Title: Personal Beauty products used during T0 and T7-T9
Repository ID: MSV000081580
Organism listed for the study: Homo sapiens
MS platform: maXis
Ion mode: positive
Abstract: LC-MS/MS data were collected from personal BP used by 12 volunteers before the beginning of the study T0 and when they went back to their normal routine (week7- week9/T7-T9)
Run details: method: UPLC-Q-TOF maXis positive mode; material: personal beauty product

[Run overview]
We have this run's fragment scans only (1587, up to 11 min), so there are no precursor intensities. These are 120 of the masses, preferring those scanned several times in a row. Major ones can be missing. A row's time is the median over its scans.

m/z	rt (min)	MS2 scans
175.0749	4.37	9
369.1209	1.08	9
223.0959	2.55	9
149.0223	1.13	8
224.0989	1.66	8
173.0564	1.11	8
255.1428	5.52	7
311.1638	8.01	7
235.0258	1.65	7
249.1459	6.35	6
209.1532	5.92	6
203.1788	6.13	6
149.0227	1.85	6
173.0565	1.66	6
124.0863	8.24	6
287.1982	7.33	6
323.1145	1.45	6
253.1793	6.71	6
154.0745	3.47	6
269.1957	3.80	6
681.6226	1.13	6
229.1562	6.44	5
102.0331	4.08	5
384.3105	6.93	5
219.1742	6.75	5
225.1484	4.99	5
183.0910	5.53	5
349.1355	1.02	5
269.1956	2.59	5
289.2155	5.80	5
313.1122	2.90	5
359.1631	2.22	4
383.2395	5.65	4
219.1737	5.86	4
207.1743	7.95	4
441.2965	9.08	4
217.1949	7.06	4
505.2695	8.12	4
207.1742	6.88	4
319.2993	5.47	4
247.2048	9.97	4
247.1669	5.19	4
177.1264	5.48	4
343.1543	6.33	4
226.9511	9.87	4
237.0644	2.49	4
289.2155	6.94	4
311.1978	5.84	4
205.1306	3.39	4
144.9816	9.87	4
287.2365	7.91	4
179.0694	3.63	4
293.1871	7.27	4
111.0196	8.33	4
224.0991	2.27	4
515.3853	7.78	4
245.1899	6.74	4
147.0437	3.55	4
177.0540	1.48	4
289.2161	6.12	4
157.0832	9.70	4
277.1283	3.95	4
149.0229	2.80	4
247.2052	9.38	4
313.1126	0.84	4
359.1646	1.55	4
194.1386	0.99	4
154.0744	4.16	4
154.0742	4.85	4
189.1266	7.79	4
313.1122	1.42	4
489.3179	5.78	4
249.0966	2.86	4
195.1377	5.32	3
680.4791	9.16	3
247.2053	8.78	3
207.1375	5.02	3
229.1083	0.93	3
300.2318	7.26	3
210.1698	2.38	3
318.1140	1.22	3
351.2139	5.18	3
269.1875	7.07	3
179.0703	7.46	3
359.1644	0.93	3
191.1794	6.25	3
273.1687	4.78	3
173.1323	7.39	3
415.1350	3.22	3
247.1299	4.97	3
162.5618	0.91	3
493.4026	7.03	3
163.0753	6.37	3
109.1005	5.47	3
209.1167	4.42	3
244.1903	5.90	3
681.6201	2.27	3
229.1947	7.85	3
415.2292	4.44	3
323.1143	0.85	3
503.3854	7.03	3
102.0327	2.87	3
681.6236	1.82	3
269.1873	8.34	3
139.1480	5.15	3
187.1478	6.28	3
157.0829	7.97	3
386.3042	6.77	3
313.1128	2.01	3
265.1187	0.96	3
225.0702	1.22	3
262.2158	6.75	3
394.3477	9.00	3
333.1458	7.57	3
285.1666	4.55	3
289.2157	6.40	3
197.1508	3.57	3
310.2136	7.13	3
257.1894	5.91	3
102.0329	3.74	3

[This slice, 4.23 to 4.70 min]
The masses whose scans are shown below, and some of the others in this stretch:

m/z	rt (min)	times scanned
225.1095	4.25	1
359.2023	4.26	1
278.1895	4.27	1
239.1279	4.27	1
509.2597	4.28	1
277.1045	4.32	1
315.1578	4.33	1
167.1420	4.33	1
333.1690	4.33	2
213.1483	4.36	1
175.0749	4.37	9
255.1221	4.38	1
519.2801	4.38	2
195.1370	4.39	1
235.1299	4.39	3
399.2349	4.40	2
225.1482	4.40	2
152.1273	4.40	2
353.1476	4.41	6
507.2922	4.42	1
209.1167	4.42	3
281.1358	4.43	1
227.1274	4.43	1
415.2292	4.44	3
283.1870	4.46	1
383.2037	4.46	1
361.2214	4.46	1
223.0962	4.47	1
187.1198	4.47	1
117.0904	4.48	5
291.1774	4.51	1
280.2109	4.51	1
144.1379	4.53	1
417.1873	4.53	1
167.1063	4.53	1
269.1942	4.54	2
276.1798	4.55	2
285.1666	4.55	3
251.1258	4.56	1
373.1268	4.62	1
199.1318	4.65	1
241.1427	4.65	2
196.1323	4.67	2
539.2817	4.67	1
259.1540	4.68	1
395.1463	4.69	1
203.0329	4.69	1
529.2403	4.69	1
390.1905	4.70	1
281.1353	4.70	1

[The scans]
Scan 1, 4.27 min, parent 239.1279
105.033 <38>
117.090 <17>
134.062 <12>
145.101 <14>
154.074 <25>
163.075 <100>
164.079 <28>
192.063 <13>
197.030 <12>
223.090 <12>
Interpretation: C13H19O4+; most likely C13H18O4 as [M+H]+. No structure assigned. Estimated probability 0.83.
Ranked candidates for C13H18O4 [M+H]+:
- 0.29 1-(2-hydroxypropoxy)propan-2-yl benzoate, CC(O)COCC(C)OC(=O)c1ccccc1
- 0.06 1-(1-hydroxypropan-2-yloxy)propan-2-yl benzoate, CC(CO)OCC(C)OC(=O)c1ccccc1
- 0.65 none of these
Peak formulas, by exact mass:
- 163.075 = C10H11O2+ (C3H8O2 lost)
- 145.101 = C11H13+ (C2H6O4 lost)
- 117.090 = C6H13O2+
- 105.033 = C7H5O+

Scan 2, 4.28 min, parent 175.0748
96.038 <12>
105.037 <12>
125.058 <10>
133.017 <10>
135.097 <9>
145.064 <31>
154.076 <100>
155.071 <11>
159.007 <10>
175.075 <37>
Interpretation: Ion formula probably C11H11O2+. This scan alone may not settle the call. Much of the strong signal is not assigned to this ion.

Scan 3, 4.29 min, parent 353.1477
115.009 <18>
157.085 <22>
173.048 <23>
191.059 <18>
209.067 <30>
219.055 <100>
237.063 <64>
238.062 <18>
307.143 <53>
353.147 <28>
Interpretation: Ion formula probably C20H21N2O4+. Estimated probability 0.71.
Peak formulas, by exact mass:
- 353.147 = C20H21N2O4+ (precursor)
- 307.143 = C19H19N2O2+ (CH2O2 lost)
- 191.059 = C13H7N2+
- 157.085 = C8H13O3+

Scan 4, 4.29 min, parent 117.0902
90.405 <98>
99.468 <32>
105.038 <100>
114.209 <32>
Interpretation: Ion formula probably C6H13O2+. May be an in-source fragment. Much of the strong signal is not assigned to this ion.

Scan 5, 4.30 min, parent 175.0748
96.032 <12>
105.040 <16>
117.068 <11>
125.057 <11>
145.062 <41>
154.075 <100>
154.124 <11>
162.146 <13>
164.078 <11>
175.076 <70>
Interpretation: Ion formula probably C11H11O2+. This scan alone may not settle the call. Much of the strong signal is not assigned to this ion.

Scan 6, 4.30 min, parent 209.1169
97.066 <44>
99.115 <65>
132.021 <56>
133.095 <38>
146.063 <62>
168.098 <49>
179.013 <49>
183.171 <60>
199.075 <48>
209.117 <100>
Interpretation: Ion formula probably C12H17O3+. This scan alone may not settle the call. Much of the strong signal is not assigned to this ion.

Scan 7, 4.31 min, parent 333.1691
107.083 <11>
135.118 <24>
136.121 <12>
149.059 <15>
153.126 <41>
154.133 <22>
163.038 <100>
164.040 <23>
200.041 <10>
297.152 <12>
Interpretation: Low-mass fragments fit 135.118 C10H15+.

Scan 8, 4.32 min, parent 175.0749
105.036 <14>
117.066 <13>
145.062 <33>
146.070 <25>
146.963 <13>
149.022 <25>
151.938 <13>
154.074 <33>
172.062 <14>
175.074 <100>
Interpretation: Ion formula C11H11O2+; adduct and structure open. This scan alone may not settle the call. Much of the strong signal is not assigned to this ion.

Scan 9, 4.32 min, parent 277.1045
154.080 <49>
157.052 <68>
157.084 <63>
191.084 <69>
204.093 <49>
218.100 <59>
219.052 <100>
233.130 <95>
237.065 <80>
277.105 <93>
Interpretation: No confident match or formula.

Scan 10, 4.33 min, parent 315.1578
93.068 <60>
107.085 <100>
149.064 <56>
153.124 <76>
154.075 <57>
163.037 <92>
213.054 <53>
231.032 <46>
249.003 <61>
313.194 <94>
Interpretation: Ion formula probably C19H23O4+. This spectrum alone may not be enough to confirm it. Much of the strong signal is not assigned to this ion.

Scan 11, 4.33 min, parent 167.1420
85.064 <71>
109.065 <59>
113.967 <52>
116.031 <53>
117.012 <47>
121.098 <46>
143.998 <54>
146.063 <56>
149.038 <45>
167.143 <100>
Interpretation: Ion formula C11H19O+; adduct and structure open. This scan alone may not settle the call. Much of the strong signal is not assigned to this ion.

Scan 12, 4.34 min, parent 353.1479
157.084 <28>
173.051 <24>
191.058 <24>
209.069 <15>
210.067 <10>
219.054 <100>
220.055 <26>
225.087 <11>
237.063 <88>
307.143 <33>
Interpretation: Ion formula probably C20H21N2O4+. This scan alone may not settle the call. Estimated probability 0.70.
Peak formulas, by exact mass:
- 307.143 = C19H19N2O2+ (CH2O2 lost)
- 225.087 = C10H13N2O4+
- 209.069 = C13H9N2O+

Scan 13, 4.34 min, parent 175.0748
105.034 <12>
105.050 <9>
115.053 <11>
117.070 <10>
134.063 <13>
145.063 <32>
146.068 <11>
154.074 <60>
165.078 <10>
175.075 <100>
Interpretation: Ion formula C11H11O2+; adduct and structure open. This scan alone may not settle the call.

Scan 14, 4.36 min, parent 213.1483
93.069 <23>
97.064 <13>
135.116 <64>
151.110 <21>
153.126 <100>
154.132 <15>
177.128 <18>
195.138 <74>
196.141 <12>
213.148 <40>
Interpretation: [M+H]+ of C12H20O3; best candidate, uncertain: Dihydrojasmonic Acid, CCCCCC1C(=O)CCC1CC(=O)O. Estimated probability 0.56.
Ranked candidates for C12H20O3 [M+H]+:
- 0.56 Dihydrojasmonic Acid, CCCCCC1C(=O)CCC1CC(=O)O
- 0.44 none of these
Peak formulas, by exact mass:
- 213.148 = C12H21O3+ (precursor)
- 195.138 = C12H19O2+ (H2O lost)
- 177.128 = C12H17O+ (2 H2O lost)
- 153.126 = C10H17O+ (C2H4O2 lost)
- 135.116 = C10H15+ (C2H6O3 lost)
- 97.064 = C6H9O+
- 93.069 = C7H9+

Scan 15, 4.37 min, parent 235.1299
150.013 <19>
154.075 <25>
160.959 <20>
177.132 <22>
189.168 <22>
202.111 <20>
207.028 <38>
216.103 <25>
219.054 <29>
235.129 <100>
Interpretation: Elutes with scan 14, and together they fit one molecule, C12H20O3, as [M+H]+ there and [M+Na]+ here. That would make the ion C12H20NaO3+.

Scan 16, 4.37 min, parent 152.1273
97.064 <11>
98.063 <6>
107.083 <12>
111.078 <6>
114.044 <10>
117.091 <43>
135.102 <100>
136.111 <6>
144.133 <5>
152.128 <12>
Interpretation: C6H18NO3+; most likely C6H14O3 as [M+NH4]+. No structure assigned. Estimated probability 0.78.
Ranked candidates for C6H14O3 [M+NH4]+:
- 0.17 1,1'-oxydi-2-propanol, CC(O)COCC(C)O
- 0.12 poly(propylene glycol) macromolecule, CC(O)COC(C)CO
- 0.07 3-(3-hydroxypropoxy)propan-1-ol, OCCCOCCCO
- 0.64 none of these
Peak formulas, by exact mass:
- 152.128 = C6H18NO3+ (precursor)
- 135.102 = C6H15O3+ (NH3 lost)
- 117.091 = C6H13O2+ (H2O + NH3 lost)

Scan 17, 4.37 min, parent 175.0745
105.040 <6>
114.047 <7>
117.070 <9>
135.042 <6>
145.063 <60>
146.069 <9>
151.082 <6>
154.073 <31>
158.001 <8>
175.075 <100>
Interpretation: Ion formula probably C11H11O2+. This scan alone may not settle the call.

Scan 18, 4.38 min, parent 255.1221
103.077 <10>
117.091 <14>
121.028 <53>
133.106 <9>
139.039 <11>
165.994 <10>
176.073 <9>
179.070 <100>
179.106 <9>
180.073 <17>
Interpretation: Ion formula probably C13H19O5+. Estimated probability 0.54.
Peak formulas, by exact mass:
- 179.106 = C11H15O2+ (C2H4O3 lost)
- 179.070 = C10H11O3+ (C3H8O2 lost)
- 139.039 = C7H7O3+
- 121.028 = C7H5O2+
- 117.091 = C6H13O2+

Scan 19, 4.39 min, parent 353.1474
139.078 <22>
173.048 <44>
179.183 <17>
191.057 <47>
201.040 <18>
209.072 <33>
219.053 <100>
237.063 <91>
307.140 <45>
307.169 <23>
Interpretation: Ion formula probably C20H21N2O4+. This scan alone may not settle the call.

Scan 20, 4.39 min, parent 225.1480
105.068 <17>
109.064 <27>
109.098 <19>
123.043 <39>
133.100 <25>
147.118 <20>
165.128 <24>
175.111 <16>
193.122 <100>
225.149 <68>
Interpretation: C13H21O3+; most likely C13H20O3 as [M+H]+. No structure assigned. Estimated probability 0.96.
Peak formulas, by exact mass:
- 225.149 = C13H21O3+ (precursor)
- 193.122 = C12H17O2+ (CH4O lost)
- 175.111 = C12H15O+
- 165.128 = C11H17O+ (C2H4O2 lost)
- 147.118 = C11H15+ (C2H6O3 lost)
- 133.100 = C10H13+ (C3H8O3 lost)
- 123.043 = C7H7O2+
- 109.064 = C7H9O+

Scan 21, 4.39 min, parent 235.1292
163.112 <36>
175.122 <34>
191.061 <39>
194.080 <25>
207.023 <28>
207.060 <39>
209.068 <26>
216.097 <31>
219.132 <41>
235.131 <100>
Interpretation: Elutes with scan 14, and together they fit one molecule, C12H20O3, as [M+H]+ there and [M+Na]+ here. So this ion is probably C12H20NaO3+.

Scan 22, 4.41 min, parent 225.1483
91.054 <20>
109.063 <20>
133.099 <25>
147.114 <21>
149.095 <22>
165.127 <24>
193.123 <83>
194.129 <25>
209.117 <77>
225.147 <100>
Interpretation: C13H21O3+; most likely C13H20O3 as [M+H]+. No structure assigned. Estimated probability 0.84.
Ranked candidates for C13H20O3 [M+H]+:
- 0.29 Methyl jasmonate, CCC=CCC1C(=O)CCC1CC(=O)OC
- 0.71 none of these
Peak formulas, by exact mass:
- 225.147 = C13H21O3+ (precursor)
- 209.117 = C12H17O3+ (CH4 lost)
- 193.123 = C12H17O2+ (CH4O lost)
- 165.127 = C11H17O+ (C2H4O2 lost)
- 149.095 = C10H13O+ (C3H8O2 lost)
- 91.054 = C7H7+

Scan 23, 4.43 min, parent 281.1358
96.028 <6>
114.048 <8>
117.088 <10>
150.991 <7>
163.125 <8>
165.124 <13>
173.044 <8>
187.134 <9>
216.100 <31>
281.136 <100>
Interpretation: Ion formula probably C13H22NaO5+. This ion alone may not settle the call.

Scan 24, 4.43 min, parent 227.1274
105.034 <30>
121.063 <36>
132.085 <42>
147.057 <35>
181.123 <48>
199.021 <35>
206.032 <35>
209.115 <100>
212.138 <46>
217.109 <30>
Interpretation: Ion formula probably C12H19O4+. Much of the strong signal is not assigned to this ion.

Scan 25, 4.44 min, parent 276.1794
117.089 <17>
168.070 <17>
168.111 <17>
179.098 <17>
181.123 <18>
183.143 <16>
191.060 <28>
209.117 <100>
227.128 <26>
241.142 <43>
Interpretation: Tentative formulas, best first: C13H26NO5+ 0.14. Mass differences fit H2O + NH3 to 241.142.

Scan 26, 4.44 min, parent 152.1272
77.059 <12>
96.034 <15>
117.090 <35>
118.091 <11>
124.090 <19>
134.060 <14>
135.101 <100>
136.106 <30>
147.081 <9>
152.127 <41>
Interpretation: C6H18NO3+; most likely C6H14O3 as [M+NH4]+. No structure assigned. This scan alone may not settle the call. Estimated probability 0.73.
Ranked candidates for C6H14O3 [M+NH4]+:
- 0.12 1,1'-oxydi-2-propanol, CC(O)COCC(C)O
- 0.09 poly(propylene glycol) macromolecule, CC(O)COC(C)CO
- 0.05 3-(3-hydroxypropoxy)propan-1-ol, OCCCOCCCO
- 0.74 none of these
Peak formulas, by exact mass:
- 152.127 = C6H18NO3+ (precursor)
- 135.101 = C6H15O3+ (NH3 lost)
- 117.090 = C6H13O2+ (H2O + NH3 lost)
- 77.059 = C3H9O2+ (C3H9NO lost)

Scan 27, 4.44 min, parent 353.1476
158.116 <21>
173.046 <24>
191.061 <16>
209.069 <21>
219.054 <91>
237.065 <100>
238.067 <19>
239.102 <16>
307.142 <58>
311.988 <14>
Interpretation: Ion formula probably C20H21N2O4+. Estimated probability 0.71.
Peak formulas, by exact mass:
- 307.142 = C19H19N2O2+ (CH2O2 lost)
- 239.102 = C11H15N2O4+
- 237.065 = C14H9N2O2+
- 209.069 = C13H9N2O+
- 191.061 = C13H7N2+

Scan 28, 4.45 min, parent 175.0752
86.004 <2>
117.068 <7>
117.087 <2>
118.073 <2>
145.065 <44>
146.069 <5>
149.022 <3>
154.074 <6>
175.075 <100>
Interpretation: Ion formula probably C11H11O2+. This scan alone may not settle the call. Estimated probability 0.84.
Peak formulas, by exact mass:
- 175.075 = C11H11O2+ (precursor)
- 145.065 = C10H9O+ (CH2O lost)
- 117.068 = C9H9+ (C2H2O2 lost)

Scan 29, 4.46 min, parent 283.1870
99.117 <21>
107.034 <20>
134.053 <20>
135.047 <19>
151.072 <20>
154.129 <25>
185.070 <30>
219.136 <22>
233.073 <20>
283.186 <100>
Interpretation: Low-mass fragments fit 99.117 C7H15+.

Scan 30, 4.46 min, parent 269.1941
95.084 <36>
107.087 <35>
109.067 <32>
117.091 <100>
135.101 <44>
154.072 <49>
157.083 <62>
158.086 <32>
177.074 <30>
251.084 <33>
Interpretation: Low-mass fragments fit 135.101 C6H15O3+.

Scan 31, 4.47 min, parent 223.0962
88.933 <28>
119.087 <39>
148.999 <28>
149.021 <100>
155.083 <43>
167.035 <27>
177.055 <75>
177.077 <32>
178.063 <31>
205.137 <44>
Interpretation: Ion formula probably C12H15O4+. Much of the strong signal is not assigned to this ion.

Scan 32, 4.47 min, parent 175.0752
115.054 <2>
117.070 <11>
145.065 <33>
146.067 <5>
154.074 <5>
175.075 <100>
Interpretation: Ion formula probably C11H11O2+. This scan alone may not settle the call. Estimated probability 0.83.
Peak formulas, by exact mass:
- 175.075 = C11H11O2+ (precursor)
- 145.065 = C10H9O+ (CH2O lost)
- 117.070 = C9H9+ (C2H2O2 lost)
- 115.054 = C9H7+ (C2H4O2 lost)

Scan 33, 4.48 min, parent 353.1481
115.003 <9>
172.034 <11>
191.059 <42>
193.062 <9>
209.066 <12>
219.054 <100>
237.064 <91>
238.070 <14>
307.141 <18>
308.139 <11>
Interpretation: Ion formula probably C20H21N2O4+. Estimated probability 0.71.
Peak formulas, by exact mass:
- 237.064 = C14H9N2O2+
- 191.059 = C13H7N2+
- 115.003 = C4H3O4+

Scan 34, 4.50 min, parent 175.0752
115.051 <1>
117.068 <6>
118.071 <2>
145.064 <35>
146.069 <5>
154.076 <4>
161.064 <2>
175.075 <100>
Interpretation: Ion formula probably C11H11O2+. This scan alone may not settle the call. Estimated probability 0.69.
Peak formulas, by exact mass:
- 175.075 = C11H11O2+ (precursor)
- 145.064 = C10H9O+ (CH2O lost)

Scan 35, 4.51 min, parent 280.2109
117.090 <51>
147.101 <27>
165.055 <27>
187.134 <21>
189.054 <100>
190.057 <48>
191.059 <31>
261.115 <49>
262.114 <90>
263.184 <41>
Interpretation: Mass differences fit NH3 to 263.184.

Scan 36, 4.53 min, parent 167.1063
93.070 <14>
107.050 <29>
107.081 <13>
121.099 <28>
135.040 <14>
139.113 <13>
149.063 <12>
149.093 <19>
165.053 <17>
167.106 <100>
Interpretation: C10H15O2+; most likely C10H14O2 as [M+H]+. No structure assigned.

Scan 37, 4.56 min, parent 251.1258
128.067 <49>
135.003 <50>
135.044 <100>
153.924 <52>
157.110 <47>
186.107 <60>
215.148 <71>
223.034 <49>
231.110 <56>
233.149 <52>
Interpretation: Ion formula probably C12H20NaO4+. This ion alone may not settle the call. Much of the strong signal is not assigned to this ion.

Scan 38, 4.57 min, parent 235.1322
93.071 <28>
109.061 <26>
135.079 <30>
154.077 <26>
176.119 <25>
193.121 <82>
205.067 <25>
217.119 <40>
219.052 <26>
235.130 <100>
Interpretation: This mass peaks at the same time as that of scan 14, and together they fit one molecule, C12H20O3, as [M+H]+ there and [M+Na]+ here. From this scan alone: Mass differences fit C2H2O to 193.121. Low-mass fragments fit 93.071 C7H9+.

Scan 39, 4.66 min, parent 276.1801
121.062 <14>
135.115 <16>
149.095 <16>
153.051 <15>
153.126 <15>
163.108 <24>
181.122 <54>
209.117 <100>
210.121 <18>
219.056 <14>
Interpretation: Ion formula probably C13H26NO5+. Estimated probability 0.90.
Peak formulas, by exact mass:
- 209.117 = C12H17O3+
- 181.122 = C11H17O2+
- 149.095 = C10H13O+

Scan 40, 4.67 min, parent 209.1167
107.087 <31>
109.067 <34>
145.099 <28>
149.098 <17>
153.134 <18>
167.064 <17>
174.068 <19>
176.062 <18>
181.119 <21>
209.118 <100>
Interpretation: Ion formula probably C12H17O3+. Much of the strong signal is not assigned to this ion.

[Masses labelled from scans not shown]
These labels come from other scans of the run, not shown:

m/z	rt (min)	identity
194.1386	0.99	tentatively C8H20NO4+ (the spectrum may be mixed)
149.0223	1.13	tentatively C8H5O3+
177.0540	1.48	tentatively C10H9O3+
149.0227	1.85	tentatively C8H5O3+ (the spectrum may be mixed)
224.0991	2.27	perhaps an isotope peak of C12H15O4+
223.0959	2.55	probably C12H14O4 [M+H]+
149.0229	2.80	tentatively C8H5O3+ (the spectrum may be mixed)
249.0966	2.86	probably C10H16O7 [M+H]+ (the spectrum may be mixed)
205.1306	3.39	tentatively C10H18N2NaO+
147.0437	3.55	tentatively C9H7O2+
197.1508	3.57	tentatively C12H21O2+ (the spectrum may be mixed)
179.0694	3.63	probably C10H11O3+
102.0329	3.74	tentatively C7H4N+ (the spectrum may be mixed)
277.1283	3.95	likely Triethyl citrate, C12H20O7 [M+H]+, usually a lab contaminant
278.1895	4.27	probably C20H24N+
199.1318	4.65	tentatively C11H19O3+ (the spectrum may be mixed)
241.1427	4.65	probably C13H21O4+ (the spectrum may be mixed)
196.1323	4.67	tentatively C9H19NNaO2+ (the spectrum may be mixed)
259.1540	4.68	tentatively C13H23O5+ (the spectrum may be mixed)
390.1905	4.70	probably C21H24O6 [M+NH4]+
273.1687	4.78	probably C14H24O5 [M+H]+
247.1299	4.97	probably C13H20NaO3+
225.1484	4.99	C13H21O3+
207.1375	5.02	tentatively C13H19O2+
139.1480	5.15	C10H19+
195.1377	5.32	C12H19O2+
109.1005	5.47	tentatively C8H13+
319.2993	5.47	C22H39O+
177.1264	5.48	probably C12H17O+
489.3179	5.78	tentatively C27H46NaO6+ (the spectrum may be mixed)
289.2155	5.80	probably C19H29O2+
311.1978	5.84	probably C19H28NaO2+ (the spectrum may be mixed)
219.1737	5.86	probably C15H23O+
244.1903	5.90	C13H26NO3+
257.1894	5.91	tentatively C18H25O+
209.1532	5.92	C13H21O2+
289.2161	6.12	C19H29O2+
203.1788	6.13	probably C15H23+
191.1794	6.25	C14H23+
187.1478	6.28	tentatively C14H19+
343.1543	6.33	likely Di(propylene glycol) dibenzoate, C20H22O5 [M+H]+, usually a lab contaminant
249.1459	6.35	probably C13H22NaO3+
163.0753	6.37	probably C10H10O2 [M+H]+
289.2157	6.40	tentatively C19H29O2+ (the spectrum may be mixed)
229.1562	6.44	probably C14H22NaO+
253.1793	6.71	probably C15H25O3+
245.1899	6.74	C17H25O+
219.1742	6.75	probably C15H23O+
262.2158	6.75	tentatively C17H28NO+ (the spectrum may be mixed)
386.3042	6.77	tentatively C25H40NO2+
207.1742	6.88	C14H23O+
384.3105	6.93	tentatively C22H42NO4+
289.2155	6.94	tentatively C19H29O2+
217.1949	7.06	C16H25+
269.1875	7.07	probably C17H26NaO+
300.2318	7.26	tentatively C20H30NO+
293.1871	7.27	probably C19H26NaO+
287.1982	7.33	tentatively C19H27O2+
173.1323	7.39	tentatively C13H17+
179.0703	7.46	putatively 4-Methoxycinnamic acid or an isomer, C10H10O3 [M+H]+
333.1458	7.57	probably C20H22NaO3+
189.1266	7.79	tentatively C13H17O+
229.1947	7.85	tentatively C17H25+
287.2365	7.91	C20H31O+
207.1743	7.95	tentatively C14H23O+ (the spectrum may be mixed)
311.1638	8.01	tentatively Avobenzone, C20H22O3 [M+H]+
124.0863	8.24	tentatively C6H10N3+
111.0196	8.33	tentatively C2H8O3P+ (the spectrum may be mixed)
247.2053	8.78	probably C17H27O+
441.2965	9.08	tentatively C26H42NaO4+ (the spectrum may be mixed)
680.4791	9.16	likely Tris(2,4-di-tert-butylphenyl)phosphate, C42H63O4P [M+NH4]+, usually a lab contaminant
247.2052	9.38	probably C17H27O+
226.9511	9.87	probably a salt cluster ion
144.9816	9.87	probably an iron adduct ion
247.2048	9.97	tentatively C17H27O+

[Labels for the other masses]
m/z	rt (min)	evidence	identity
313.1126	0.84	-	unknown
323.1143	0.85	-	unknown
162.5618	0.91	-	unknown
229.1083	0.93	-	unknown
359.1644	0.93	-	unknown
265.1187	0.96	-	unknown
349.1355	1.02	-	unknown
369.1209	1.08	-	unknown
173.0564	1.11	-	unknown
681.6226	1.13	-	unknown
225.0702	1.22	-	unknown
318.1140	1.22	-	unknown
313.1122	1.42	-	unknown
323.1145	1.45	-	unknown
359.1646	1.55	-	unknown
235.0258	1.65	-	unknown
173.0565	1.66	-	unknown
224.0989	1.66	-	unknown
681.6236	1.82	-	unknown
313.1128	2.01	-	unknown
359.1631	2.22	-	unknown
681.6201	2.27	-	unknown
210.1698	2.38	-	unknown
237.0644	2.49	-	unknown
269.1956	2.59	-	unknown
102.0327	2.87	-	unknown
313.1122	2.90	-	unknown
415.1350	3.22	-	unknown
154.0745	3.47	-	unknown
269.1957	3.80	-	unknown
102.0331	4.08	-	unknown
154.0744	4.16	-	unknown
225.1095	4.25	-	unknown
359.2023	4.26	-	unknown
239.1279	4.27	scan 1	probably C13H18O4 [M+H]+
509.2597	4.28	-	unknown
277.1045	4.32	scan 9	unknown
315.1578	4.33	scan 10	tentatively C19H23O4+ (the spectrum may be mixed)
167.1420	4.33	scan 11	probably C11H19O+ (the spectrum may be mixed)
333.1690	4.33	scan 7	unknown
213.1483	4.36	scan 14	tentatively Dihydrojasmonic Acid, C12H20O3 [M+H]+
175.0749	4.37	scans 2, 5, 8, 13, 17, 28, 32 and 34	tentatively C11H11O2+ (the spectrum may be mixed)
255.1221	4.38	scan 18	tentatively C13H19O5+
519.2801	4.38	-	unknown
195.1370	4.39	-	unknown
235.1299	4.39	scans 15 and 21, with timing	probably [M+Na]+ of the molecule that gives 213.1483 (tentatively Dihydrojasmonic Acid)
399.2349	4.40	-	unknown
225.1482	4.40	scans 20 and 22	probably C13H20O3 [M+H]+
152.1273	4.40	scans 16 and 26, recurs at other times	probably C6H14O3 [M+NH4]+ (perhaps background, or a peak's tail)
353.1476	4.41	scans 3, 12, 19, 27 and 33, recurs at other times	tentatively C20H21N2O4+ (perhaps background, or a peak's tail)
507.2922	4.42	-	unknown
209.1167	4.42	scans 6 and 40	tentatively C12H17O3+ (the spectrum may be mixed)
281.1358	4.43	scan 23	tentatively C13H22NaO5+
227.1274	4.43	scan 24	tentatively C12H19O4+ (the spectrum may be mixed)
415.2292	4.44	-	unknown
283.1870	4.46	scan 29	unknown
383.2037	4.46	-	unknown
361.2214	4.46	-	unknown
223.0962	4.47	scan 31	tentatively C12H15O4+ (the spectrum may be mixed)
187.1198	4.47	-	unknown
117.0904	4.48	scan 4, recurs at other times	tentatively C6H13O2+ (the spectrum may be mixed) (perhaps background, or a peak's tail)
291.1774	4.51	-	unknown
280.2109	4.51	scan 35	unknown
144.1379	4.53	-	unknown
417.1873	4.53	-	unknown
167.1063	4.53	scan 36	probably C10H14O2 [M+H]+
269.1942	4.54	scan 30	unknown
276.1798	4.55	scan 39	tentatively C13H26NO5+
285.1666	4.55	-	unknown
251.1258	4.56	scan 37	tentatively C12H20NaO4+ (the spectrum may be mixed)
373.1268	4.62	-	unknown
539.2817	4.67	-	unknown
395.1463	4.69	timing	probably [M+Na]+ of the molecule that gives 390.1905 (C21H24O6)
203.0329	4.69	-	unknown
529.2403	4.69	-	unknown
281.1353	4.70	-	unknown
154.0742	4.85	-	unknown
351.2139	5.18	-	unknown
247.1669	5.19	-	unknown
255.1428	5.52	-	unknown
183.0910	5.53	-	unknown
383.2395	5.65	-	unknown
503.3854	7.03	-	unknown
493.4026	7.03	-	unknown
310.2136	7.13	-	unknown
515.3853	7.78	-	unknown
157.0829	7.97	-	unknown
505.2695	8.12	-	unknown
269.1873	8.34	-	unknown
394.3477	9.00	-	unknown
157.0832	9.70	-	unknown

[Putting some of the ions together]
- At 4.36 min, 2 masses probably come from one molecule, tentatively Dihydrojasmonic Acid (C12H20O3): 213.1483 [M+H]+ and 235.1299 [M+Na]+.
- At 4.70 min, 2 masses probably come from one molecule, C21H24O6: 390.1905 [M+NH4]+ and 395.1463 [M+Na]+.